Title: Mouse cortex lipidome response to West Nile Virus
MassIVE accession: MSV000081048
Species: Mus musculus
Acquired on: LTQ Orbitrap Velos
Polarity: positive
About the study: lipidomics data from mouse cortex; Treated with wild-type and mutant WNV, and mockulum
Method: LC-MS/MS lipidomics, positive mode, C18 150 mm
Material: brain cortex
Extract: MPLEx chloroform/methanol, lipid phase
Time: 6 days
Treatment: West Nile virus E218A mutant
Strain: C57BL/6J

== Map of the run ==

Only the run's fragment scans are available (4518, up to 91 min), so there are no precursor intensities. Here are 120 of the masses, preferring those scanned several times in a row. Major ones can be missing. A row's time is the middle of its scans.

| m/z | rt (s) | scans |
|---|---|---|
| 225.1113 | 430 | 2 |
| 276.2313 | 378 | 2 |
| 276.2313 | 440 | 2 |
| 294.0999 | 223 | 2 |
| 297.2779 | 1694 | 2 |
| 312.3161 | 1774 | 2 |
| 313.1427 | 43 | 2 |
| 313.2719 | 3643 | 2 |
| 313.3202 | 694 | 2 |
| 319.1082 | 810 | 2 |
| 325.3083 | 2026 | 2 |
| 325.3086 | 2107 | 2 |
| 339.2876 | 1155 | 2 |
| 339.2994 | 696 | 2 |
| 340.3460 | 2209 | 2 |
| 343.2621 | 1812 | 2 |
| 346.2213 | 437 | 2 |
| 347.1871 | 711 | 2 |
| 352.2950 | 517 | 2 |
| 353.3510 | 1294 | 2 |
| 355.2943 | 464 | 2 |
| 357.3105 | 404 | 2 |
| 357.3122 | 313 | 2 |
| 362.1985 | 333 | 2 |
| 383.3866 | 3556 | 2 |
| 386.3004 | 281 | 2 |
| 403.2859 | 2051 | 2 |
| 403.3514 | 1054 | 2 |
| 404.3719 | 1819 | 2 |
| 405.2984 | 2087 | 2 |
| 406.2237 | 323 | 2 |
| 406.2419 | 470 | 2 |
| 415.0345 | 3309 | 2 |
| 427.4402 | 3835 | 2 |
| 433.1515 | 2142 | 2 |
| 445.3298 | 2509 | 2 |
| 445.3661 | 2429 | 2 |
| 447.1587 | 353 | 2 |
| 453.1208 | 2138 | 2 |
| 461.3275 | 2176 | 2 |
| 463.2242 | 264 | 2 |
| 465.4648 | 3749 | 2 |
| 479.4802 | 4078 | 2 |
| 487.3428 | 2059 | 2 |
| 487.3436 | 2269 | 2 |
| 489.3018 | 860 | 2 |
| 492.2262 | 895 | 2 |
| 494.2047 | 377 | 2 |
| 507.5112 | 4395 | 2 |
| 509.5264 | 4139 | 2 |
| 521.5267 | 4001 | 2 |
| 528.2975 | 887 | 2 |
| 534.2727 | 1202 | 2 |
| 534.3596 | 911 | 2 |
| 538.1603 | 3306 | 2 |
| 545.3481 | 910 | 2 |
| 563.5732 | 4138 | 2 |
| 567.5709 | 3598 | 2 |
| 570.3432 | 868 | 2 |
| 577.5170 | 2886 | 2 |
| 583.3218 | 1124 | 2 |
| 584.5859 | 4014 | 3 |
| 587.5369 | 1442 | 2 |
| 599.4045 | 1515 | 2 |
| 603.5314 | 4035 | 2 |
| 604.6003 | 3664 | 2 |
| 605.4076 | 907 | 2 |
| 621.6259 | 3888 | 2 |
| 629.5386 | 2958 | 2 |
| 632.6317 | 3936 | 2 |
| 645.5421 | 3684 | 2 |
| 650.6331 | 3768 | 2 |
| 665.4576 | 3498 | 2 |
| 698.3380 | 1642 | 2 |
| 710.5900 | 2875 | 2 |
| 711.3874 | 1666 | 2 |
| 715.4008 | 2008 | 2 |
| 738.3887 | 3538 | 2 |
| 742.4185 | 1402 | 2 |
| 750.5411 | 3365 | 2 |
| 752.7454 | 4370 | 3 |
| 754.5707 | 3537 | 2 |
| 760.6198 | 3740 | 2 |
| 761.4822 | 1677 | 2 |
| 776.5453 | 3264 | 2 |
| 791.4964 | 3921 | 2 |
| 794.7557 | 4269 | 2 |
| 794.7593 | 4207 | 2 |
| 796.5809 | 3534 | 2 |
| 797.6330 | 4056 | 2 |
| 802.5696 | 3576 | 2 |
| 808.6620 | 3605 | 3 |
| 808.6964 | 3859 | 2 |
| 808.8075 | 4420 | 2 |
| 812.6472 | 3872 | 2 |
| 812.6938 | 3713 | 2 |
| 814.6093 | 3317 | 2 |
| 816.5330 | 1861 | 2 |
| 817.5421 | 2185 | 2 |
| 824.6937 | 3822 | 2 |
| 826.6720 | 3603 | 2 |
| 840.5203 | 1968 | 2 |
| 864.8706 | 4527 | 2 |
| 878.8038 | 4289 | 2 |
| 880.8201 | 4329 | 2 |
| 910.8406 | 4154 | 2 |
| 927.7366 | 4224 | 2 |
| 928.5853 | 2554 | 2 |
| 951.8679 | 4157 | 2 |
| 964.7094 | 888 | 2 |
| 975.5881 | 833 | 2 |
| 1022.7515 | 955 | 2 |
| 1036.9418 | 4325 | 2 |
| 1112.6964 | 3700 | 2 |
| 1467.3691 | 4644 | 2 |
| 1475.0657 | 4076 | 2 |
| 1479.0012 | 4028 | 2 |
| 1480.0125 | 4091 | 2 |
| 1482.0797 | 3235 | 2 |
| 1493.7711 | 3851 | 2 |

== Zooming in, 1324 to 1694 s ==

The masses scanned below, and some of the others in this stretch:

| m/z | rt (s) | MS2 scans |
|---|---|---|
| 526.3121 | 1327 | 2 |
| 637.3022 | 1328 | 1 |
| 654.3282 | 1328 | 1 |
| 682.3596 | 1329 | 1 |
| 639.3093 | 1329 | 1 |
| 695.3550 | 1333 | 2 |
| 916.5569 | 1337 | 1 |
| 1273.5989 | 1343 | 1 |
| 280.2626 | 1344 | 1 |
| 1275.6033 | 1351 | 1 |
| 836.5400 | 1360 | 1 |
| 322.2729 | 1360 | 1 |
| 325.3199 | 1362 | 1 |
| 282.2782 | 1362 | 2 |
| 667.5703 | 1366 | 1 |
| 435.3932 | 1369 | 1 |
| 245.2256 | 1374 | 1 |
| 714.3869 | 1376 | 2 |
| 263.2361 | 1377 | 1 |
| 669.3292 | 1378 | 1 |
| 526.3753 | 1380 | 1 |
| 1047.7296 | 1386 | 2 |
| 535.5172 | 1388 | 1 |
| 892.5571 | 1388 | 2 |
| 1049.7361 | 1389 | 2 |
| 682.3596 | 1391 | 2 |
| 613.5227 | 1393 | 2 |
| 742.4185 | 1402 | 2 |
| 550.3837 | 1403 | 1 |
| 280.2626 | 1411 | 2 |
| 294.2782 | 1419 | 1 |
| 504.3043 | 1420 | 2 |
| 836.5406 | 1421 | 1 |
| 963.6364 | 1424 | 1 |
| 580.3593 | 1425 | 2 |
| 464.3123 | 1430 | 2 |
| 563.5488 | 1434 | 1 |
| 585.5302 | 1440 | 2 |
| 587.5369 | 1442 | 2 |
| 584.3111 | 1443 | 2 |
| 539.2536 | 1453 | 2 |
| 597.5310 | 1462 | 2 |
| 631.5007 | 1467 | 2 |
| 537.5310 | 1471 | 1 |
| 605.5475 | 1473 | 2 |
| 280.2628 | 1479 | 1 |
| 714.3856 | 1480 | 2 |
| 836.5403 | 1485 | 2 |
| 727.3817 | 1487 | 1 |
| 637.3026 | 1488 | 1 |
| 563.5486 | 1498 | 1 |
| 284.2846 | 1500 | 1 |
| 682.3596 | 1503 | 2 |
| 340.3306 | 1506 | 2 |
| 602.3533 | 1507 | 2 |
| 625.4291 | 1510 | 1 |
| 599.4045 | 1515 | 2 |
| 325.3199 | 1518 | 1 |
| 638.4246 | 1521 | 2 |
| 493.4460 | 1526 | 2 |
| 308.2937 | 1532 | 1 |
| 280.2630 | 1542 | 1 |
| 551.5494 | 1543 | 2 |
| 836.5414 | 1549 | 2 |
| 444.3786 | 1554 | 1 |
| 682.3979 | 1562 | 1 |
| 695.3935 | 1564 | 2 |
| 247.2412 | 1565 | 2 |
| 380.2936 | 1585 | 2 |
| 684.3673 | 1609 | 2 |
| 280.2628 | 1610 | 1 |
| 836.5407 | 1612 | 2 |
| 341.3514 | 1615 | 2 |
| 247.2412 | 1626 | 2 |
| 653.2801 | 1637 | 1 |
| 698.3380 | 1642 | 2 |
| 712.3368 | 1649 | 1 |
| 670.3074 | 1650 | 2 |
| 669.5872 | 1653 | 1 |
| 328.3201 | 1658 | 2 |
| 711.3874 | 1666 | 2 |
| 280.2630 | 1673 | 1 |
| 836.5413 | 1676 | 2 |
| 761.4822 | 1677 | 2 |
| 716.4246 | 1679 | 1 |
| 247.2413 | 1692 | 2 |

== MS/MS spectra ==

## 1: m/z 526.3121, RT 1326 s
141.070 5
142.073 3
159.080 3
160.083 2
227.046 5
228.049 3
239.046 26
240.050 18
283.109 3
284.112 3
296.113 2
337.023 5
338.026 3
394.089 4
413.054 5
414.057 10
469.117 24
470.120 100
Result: Composition C24H49NO9P+; not identified further. This scan alone may not settle the call.

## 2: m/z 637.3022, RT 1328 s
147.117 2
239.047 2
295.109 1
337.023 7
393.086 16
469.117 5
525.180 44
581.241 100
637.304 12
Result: Losses from the precursor: C4H8 to 581.241. Tentative formulas, best first: C27H50NaO15+ 0.72. The first would be C27H50O15 as [M+Na]+. If C27H50NaO15+: fragments: 581.241 C23H42NaO15+, 525.180 C19H34NaO15+, 469.117 C15H26NaO15+, 393.086 C11H21O15+.

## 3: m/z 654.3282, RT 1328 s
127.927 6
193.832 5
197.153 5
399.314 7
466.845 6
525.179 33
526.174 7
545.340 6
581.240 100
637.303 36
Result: Tentative composition C33H54NO8P2+. (p = 0.58).
Fragment ions:
  197.153 C12H21O2+
  525.179 C25H35O8P2+
  526.174 C24H34NO8P2+
  545.340 C32H50O5P+
  581.240 C29H43O8P2+ loss of C4H11N
  637.303 C33H51O8P2+ loss of NH3
Structure candidates for C33H50O8P2 [M+NH4]+, most likely first:
  0.33 CC(C)(C)c1ccc(OP2(=O)OCC3(CO2)COP(=O)(Oc2ccc(C(C)(C)C)cc2C(C)(C)C)OC3)c(C(C)(C)C)c1
  0.67 other

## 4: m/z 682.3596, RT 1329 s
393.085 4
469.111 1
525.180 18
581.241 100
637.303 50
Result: Losses from the precursor: C2H7N to 637.303. Tentative formulas, best first: C31H56NO15+ 0.23.

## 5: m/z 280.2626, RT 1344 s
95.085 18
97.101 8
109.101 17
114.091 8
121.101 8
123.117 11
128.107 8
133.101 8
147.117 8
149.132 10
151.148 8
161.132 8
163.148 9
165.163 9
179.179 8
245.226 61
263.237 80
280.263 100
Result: A weak lead: FA 18:2 amide, C18H33NO, [M+H]+. (p = 0.65).
Fragment ions:
  95.085 C7H11+
  97.101 C7H13+
  109.101 C8H13+
  114.091 C6H12NO+
  121.101 C9H13+
  123.117 C9H15+
  128.107 C7H14NO+
  133.101 C10H13+
  147.117 C11H15+
  149.132 C11H17+
  151.148 C11H19+
  163.148 C12H19+
  165.163 C12H21+
  179.179 C13H23+
  245.226 C18H29+ loss of H2O + NH3
  263.237 C18H31O+ loss of NH3
  280.263 precursor

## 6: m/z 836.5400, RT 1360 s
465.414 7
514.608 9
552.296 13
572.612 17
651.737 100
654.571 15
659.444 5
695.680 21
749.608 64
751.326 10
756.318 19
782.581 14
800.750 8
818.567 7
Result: Composition C46H79NO10P+; not identified further. This scan alone may not settle the call.

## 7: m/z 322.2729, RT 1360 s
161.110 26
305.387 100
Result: Tentative composition C20H36NO2+. This scan alone may not settle the call.

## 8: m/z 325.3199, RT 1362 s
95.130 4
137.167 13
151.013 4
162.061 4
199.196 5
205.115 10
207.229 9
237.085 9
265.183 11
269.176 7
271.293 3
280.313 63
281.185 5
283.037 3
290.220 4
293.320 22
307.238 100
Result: Tentative composition C20H41N2O+. This scan alone may not settle the call. Some main peaks are unassigned, so the spectrum may be mixed.

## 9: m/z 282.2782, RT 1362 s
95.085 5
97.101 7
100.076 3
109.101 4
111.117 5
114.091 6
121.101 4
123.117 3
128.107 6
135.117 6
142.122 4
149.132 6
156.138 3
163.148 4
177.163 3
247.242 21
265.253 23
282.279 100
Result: A weak lead: FA 18:1 amide, C18H35NO, [M+H]+. (p = 0.53).
Fragment ions:
  95.085 C7H11+
  97.101 C7H13+
  100.076 C5H10NO+
  109.101 C8H13+
  111.117 C8H15+
  114.091 C6H12NO+
  121.101 C9H13+
  123.117 C9H15+
  128.107 C7H14NO+
  135.117 C10H15+
  142.122 C8H16NO+
  149.132 C11H17+
  156.138 C9H18NO+
  247.242 C18H31+ loss of H2O + NH3
  265.253 C18H33O+ loss of NH3
  282.279 precursor

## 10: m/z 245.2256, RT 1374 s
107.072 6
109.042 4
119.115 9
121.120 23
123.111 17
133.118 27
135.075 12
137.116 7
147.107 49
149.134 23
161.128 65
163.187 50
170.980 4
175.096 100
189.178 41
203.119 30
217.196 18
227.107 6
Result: Composition C18H29+; not identified further. This scan alone may not settle the call. Some main peaks are unassigned, so the spectrum may be mixed.

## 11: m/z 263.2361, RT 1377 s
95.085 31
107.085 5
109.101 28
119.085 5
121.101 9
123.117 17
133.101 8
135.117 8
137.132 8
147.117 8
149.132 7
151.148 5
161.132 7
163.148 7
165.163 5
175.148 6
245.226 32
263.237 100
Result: Composition C18H31O+; not identified further. (p = 1.00). Class: Fatty Acyls.
Fragment ions:
  95.085 C7H11+
  107.085 C8H11+
  109.101 C8H13+
  119.085 C9H11+
  121.101 C9H13+
  123.117 C9H15+
  133.101 C10H13+
  135.117 C10H15+
  137.132 C10H17+
  147.117 C11H15+
  149.132 C11H17+
  151.148 C11H19+
  161.132 C12H17+
  163.148 C12H19+
  165.163 C12H21+ loss of C6H10O
  175.148 C13H19+ loss of C5H12O
  245.226 C18H29+ loss of H2O
  263.237 precursor

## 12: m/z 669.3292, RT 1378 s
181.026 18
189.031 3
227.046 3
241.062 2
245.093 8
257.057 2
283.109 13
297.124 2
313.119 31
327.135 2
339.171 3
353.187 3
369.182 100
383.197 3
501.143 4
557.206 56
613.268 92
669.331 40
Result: Losses from the precursor: C4H8 to 613.268. Tentative formulas, best first: C41H46N2NaO5+ 0.10.

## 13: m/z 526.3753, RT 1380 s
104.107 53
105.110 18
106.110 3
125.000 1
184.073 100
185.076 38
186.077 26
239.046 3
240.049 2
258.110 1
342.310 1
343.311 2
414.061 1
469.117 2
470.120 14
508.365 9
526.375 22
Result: Composition C26H55NO7P+; not identified further. (p = 0.95) Class: Glycerophospholipids. The selected precursor is its M+2 isotope peak.

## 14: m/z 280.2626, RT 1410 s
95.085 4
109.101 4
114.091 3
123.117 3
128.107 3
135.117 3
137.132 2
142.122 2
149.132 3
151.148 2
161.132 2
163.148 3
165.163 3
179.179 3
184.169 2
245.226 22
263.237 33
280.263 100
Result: Composition C18H34NO+; not identified further. (p = 1.00). Class: Fatty Acyls.
Fragment ions:
  95.085 C7H11+
  109.101 C8H13+
  114.091 C6H12NO+
  123.117 C9H15+
  128.107 C7H14NO+
  135.117 C10H15+
  137.132 C10H17+
  142.122 C8H16NO+
  149.132 C11H17+
  151.148 C11H19+
  163.148 C12H19+
  165.163 C12H21+
  179.179 C13H23+
  184.169 C11H22NO+ loss of C7H12
  245.226 C18H29+ loss of H2O + NH3
  263.237 C18H31O+ loss of NH3
  280.263 precursor

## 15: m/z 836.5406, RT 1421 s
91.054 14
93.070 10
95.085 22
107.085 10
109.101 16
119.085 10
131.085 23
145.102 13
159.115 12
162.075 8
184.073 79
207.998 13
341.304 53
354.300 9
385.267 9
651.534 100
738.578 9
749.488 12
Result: Fragments are those of a phosphatidylserine. Mass fits PS 40:6, C46H78NO10P, as [M+H]+. Only the total of carbons and double bonds is known.
Fragment ions:
  91.054 C7H7+
  93.070 C7H9+
  95.085 C7H11+
  107.085 C8H11+
  109.101 C8H13+
  119.085 C9H11+
  131.085 C10H11+
  145.102 C11H13+
  162.075 C6H12NO4+
  341.304 C21H41O3+
  354.300 C21H40NO3+

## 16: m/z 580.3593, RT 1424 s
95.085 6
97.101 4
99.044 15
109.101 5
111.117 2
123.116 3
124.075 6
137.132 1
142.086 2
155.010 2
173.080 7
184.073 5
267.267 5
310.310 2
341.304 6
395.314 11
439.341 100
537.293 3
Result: Composition C28H55NO9P+; not identified further. (p = 0.99). Class: Glycerophospholipids.
Fragment ions:
  95.085 C7H11+
  99.044 C5H7O2+
  109.101 C8H13+
  124.075 C7H10NO+
  173.080 C8H13O4+
  184.073 C5H15NO4P+
  267.267 C18H35O+
  341.304 C21H41O3+
  395.314 C24H43O4+
  439.341 C26H47O5+

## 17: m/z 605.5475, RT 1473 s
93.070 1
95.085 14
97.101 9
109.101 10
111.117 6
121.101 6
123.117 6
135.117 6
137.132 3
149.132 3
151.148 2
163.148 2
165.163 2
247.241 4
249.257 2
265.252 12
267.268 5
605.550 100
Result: C39H73O4+; most likely C39H74O5 as [M+H-H2O]+. No structure assigned. (p = 0.95). Class: Glycerolipids.
Fragment ions:
  93.070 C7H9+
  95.085 C7H11+
  97.101 C7H13+
  109.101 C8H13+
  111.117 C8H15+
  121.101 C9H13+
  123.117 C9H15+
  135.117 C10H15+
  137.132 C10H17+
  149.132 C11H17+
  151.148 C11H19+
  163.148 C12H19+
  165.163 C12H21+
  247.241 C18H31+
  249.257 C18H33+
  265.252 C18H33O+
  267.268 C18H35O+
  605.550 precursor

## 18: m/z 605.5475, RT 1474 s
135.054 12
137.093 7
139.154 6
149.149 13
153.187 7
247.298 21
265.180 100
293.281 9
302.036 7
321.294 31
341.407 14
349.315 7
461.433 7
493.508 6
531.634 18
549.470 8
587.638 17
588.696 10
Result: Composition C39H73O4+; not identified further. This scan alone may not settle the call.

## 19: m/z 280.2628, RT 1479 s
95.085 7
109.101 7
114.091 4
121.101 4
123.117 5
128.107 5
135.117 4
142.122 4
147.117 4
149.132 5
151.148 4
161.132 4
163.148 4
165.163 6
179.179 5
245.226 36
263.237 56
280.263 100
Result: Composition C18H34NO+; not identified further. (p = 1.00). Class: Fatty Acyls.
Fragment ions:
  95.085 C7H11+
  109.101 C8H13+
  114.091 C6H12NO+
  121.101 C9H13+
  123.117 C9H15+
  128.107 C7H14NO+
  135.117 C10H15+
  142.122 C8H16NO+
  147.117 C11H15+
  149.132 C11H17+
  151.148 C11H19+
  163.148 C12H19+
  165.163 C12H21+
  179.179 C13H23+
  245.226 C18H29+ loss of H2O + NH3
  263.237 C18H31O+ loss of NH3
  280.263 precursor

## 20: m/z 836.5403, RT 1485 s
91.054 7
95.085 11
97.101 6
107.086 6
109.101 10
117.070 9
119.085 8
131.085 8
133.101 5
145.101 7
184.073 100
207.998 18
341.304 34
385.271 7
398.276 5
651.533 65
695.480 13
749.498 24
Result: phosphatidylserine; PS 40:6; C46H78NO10P; [M+H]+. Only the total of carbons and double bonds is known.
Fragment ions:
  91.054 C7H7+
  95.085 C7H11+
  97.101 C7H13+
  107.086 C8H11+
  109.101 C8H13+
  117.070 C9H9+
  119.085 C9H11+
  131.085 C10H11+
  133.101 C10H13+
  145.101 C11H13+
  341.304 C21H41O3+
  695.480 C43H68O5P+

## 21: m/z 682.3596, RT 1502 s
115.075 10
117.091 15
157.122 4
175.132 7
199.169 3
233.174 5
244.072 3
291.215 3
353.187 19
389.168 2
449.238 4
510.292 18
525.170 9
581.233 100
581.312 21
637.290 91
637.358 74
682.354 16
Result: Small ions: 117.091 C6H13O2+, 115.075 C6H11O2+.

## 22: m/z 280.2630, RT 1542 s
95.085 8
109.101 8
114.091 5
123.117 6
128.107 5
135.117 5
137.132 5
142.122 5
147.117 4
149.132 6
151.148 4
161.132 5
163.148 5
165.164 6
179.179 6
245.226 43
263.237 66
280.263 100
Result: Composition C18H34NO+; not identified further. (p = 1.00). Class: Fatty Acyls.
Fragment ions:
  95.085 C7H11+
  109.101 C8H13+
  114.091 C6H12NO+
  123.117 C9H15+
  128.107 C7H14NO+
  135.117 C10H15+
  137.132 C10H17+
  142.122 C8H16NO+
  147.117 C11H15+
  149.132 C11H17+
  151.148 C11H19+
  163.148 C12H19+
  165.164 C12H21+
  179.179 C13H23+
  245.226 C18H29+ loss of H2O + NH3
  263.237 C18H31O+ loss of NH3
  280.263 precursor

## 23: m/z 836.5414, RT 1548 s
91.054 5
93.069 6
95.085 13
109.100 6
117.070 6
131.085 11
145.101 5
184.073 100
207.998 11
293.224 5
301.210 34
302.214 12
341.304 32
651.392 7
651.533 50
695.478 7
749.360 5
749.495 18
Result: PS 40:6, C46H78NO10P, [M+H]+; phosphatidylserine by its class-specific fragments.
Fragment ions:
  91.054 C7H7+
  93.069 C7H9+
  95.085 C7H11+
  109.100 C8H13+
  117.070 C9H9+
  131.085 C10H11+
  145.101 C11H13+
  293.224 C15H34O3P+
  341.304 C21H41O3+
  695.478 C43H68O5P+

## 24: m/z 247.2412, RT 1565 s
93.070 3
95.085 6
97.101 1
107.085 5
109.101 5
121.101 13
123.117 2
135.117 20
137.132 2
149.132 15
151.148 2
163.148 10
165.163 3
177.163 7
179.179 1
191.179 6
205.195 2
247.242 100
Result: Composition C18H31+; not identified further. (p = 1.00).
Fragment ions:
  93.070 C7H9+
  95.085 C7H11+
  97.101 C7H13+
  107.085 C8H11+
  109.101 C8H13+
  121.101 C9H13+
  123.117 C9H15+
  135.117 C10H15+
  137.132 C10H17+
  149.132 C11H17+ loss of C7H14
  151.148 C11H19+ loss of C7H12
  163.148 C12H19+ loss of C6H12
  165.163 C12H21+ loss of C6H10
  177.163 C13H21+ loss of C5H10
  179.179 C13H23+ loss of C5H8
  191.179 C14H23+ loss of C4H8
  205.195 C15H25+ loss of C3H6
  247.242 precursor

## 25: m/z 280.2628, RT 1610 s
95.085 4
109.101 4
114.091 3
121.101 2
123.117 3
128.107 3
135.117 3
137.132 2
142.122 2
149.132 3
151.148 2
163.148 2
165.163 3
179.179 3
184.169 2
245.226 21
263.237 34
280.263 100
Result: Composition C18H34NO+; not identified further. (p = 1.00). Class: Fatty Acyls.
Fragment ions:
  95.085 C7H11+
  109.101 C8H13+
  114.091 C6H12NO+
  121.101 C9H13+
  123.117 C9H15+
  128.107 C7H14NO+
  135.117 C10H15+
  137.132 C10H17+
  142.122 C8H16NO+
  149.132 C11H17+
  151.148 C11H19+
  163.148 C12H19+
  165.163 C12H21+
  179.179 C13H23+
  184.169 C11H22NO+ loss of C7H12
  245.226 C18H29+ loss of H2O + NH3
  263.237 C18H31O+ loss of NH3
  280.263 precursor

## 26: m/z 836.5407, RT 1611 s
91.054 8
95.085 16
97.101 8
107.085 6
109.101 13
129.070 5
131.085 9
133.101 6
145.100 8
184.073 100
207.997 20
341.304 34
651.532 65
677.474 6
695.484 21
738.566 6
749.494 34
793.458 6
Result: phosphatidylserine; PS 40:6; C46H78NO10P; [M+H]+. Sum composition; the individual chains are not resolved.
Fragment ions:
  91.054 C7H7+
  95.085 C7H11+
  97.101 C7H13+
  107.085 C8H11+
  109.101 C8H13+
  129.070 C10H9+
  131.085 C10H11+
  133.101 C10H13+
  145.100 C11H13+
  341.304 C21H41O3+
  738.566 C46H76NO6+ loss of H3PO4

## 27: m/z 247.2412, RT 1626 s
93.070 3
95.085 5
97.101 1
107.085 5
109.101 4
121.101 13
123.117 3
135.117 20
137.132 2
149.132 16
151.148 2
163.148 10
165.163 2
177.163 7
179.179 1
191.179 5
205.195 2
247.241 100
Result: Composition C18H31+; not identified further. (p = 1.00).
Fragment ions:
  93.070 C7H9+
  95.085 C7H11+
  97.101 C7H13+
  107.085 C8H11+
  109.101 C8H13+
  121.101 C9H13+
  123.117 C9H15+
  135.117 C10H15+
  137.132 C10H17+
  149.132 C11H17+ loss of C7H14
  151.148 C11H19+ loss of C7H12
  163.148 C12H19+ loss of C6H12
  165.163 C12H21+ loss of C6H10
  177.163 C13H21+ loss of C5H10
  179.179 C13H23+ loss of C5H8
  191.179 C14H23+ loss of C4H8
  205.195 C15H25+ loss of C3H6
  247.241 precursor

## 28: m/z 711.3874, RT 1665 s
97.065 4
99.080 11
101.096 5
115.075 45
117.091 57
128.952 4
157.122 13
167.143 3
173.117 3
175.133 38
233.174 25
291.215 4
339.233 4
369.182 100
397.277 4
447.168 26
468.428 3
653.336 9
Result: Small ions: 157.122 C9H17O2+, 117.091 C6H13O2+, 115.075 C6H11O2+. Tentative formulas, best first: C32H59N2O15+ 0.14.

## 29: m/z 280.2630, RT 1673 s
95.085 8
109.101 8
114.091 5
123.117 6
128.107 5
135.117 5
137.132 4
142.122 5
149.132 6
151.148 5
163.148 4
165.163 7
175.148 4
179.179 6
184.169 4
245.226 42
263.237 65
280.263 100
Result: Composition C18H34NO+; not identified further. (p = 1.00). Class: Fatty Acyls.
Fragment ions:
  95.085 C7H11+
  109.101 C8H13+
  114.091 C6H12NO+
  123.117 C9H15+
  128.107 C7H14NO+
  135.117 C10H15+
  137.132 C10H17+
  142.122 C8H16NO+
  149.132 C11H17+
  151.148 C11H19+
  163.148 C12H19+
  165.163 C12H21+
  179.179 C13H23+
  184.169 C11H22NO+ loss of C7H12
  245.226 C18H29+ loss of H2O + NH3
  263.237 C18H31O+ loss of NH3
  280.263 precursor

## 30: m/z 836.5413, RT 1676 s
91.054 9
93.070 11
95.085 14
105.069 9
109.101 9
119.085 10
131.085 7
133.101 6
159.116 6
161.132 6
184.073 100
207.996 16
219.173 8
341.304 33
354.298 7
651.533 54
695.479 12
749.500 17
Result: Fragments are those of a phosphatidylserine. Mass fits PS 40:6, C46H78NO10P, as [M+H]+.
Fragment ions:
  91.054 C7H7+
  93.070 C7H9+
  95.085 C7H11+
  105.069 C8H9+
  109.101 C8H13+
  119.085 C9H11+
  131.085 C10H11+
  133.101 C10H13+
  159.116 C12H15+
  161.132 C12H17+
  219.173 C15H23O+
  341.304 C21H41O3+
  354.298 C21H40NO3+
  695.479 C43H68O5P+

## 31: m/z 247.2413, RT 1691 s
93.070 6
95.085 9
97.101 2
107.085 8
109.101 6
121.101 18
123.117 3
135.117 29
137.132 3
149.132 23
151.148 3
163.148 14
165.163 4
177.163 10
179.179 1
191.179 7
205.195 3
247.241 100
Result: Composition C18H31+; not identified further. (p = 1.00).
Fragment ions:
  93.070 C7H9+
  95.085 C7H11+
  97.101 C7H13+
  107.085 C8H11+
  109.101 C8H13+
  121.101 C9H13+
  123.117 C9H15+
  135.117 C10H15+
  137.132 C10H17+
  149.132 C11H17+ loss of C7H14
  151.148 C11H19+ loss of C7H12
  163.148 C12H19+ loss of C6H12
  165.163 C12H21+ loss of C6H10
  177.163 C13H21+ loss of C5H10
  191.179 C14H23+ loss of C4H8
  205.195 C15H25+ loss of C3H6
  247.241 precursor

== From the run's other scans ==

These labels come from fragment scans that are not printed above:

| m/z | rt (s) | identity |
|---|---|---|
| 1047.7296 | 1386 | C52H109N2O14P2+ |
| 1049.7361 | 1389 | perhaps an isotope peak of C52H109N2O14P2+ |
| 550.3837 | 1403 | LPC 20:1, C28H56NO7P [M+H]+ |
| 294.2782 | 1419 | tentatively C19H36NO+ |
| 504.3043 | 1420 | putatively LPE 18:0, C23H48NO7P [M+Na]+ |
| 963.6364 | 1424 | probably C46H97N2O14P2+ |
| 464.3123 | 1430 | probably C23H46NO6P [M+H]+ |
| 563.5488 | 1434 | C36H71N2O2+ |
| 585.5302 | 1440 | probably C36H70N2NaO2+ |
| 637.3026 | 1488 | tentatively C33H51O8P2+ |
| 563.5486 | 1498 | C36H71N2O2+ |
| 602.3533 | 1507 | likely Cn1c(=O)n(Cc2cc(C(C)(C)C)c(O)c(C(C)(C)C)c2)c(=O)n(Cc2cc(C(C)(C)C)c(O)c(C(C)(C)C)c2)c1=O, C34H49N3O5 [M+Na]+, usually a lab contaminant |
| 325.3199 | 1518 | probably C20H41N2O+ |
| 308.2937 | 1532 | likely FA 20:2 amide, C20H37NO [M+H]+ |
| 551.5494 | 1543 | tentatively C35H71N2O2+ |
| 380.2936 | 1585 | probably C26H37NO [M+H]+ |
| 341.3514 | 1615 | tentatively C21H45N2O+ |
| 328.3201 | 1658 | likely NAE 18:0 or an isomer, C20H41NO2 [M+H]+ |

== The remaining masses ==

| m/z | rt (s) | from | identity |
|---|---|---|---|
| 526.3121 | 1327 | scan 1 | probably C24H49NO9P+ |
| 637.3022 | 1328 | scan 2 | unassigned |
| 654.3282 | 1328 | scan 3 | tentatively C33H54NO8P2+ |
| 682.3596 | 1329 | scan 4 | unassigned |
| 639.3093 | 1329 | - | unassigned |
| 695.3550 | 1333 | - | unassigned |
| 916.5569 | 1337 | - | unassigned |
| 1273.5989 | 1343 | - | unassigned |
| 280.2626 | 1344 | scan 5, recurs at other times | tentatively FA 18:2 amide, C18H33NO [M+H]+ (perhaps background, or a peak's tail) |
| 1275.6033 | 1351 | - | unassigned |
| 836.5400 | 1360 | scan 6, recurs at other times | probably C46H79NO10P+ (perhaps background, or a peak's tail) |
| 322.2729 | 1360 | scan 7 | tentatively C20H36NO2+ |
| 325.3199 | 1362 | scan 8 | tentatively C20H41N2O+ (the spectrum may be mixed) |
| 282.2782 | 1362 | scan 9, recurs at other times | tentatively FA 18:1 amide, C18H35NO [M+H]+, usually a lab contaminant (perhaps background, or a peak's tail) |
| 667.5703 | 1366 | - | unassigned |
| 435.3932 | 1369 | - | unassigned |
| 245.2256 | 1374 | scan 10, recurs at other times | probably C18H29+ (the spectrum may be mixed) (perhaps background, or a peak's tail) |
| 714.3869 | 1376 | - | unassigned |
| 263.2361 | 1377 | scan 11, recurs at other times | C18H31O+ (perhaps background, or a peak's tail) |
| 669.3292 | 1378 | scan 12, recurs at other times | unassigned (perhaps background, or a peak's tail) |
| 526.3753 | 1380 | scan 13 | perhaps an isotope peak of C26H55NO7P+ |
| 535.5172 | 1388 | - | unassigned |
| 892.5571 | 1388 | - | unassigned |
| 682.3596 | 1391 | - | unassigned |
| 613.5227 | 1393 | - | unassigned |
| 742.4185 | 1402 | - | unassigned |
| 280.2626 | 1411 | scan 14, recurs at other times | C18H34NO+ (perhaps background, or a peak's tail) |
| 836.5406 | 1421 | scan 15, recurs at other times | PS 40:6, C46H78NO10P [M+H]+ (perhaps background, or a peak's tail) |
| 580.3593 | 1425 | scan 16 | C28H55NO9P+ |
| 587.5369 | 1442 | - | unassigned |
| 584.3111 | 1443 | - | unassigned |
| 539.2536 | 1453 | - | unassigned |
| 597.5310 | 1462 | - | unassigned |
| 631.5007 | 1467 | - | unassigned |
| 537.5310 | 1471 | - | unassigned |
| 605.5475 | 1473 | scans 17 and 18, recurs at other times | probably C39H74O5 [M+H-H2O]+ (perhaps background, or a peak's tail) |
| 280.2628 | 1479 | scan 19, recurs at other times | C18H34NO+ (perhaps background, or a peak's tail) |
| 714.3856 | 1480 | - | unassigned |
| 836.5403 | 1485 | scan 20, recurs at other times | PS 40:6, C46H78NO10P [M+H]+ (perhaps background, or a peak's tail) |
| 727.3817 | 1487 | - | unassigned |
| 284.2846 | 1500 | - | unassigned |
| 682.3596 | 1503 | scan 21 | unassigned |
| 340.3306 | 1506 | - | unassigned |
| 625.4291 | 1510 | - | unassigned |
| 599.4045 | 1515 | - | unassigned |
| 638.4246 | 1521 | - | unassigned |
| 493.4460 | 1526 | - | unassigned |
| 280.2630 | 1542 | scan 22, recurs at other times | C18H34NO+ (perhaps background, or a peak's tail) |
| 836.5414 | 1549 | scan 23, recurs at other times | PS 40:6, C46H78NO10P [M+H]+ (perhaps background, or a peak's tail) |
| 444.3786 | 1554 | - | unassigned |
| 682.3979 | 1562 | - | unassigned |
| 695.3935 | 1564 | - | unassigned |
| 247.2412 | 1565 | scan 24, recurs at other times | C18H31+ (perhaps background, or a peak's tail) |
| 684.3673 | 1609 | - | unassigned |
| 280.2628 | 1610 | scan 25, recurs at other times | C18H34NO+ (perhaps background, or a peak's tail) |
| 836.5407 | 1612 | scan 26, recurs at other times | PS 40:6, C46H78NO10P [M+H]+ (perhaps background, or a peak's tail) |
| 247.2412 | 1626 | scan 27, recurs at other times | C18H31+ (perhaps background, or a peak's tail) |
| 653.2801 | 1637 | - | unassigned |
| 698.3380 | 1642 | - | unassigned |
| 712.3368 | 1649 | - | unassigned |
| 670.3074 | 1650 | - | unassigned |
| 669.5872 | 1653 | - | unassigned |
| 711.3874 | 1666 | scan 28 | unassigned |
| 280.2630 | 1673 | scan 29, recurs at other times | C18H34NO+ (perhaps background, or a peak's tail) |
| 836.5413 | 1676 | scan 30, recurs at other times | PS 40:6, C46H78NO10P [M+H]+ (perhaps background, or a peak's tail) |
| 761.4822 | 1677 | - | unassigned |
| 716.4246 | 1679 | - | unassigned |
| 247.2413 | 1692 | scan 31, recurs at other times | C18H31+ (perhaps background, or a peak's tail) |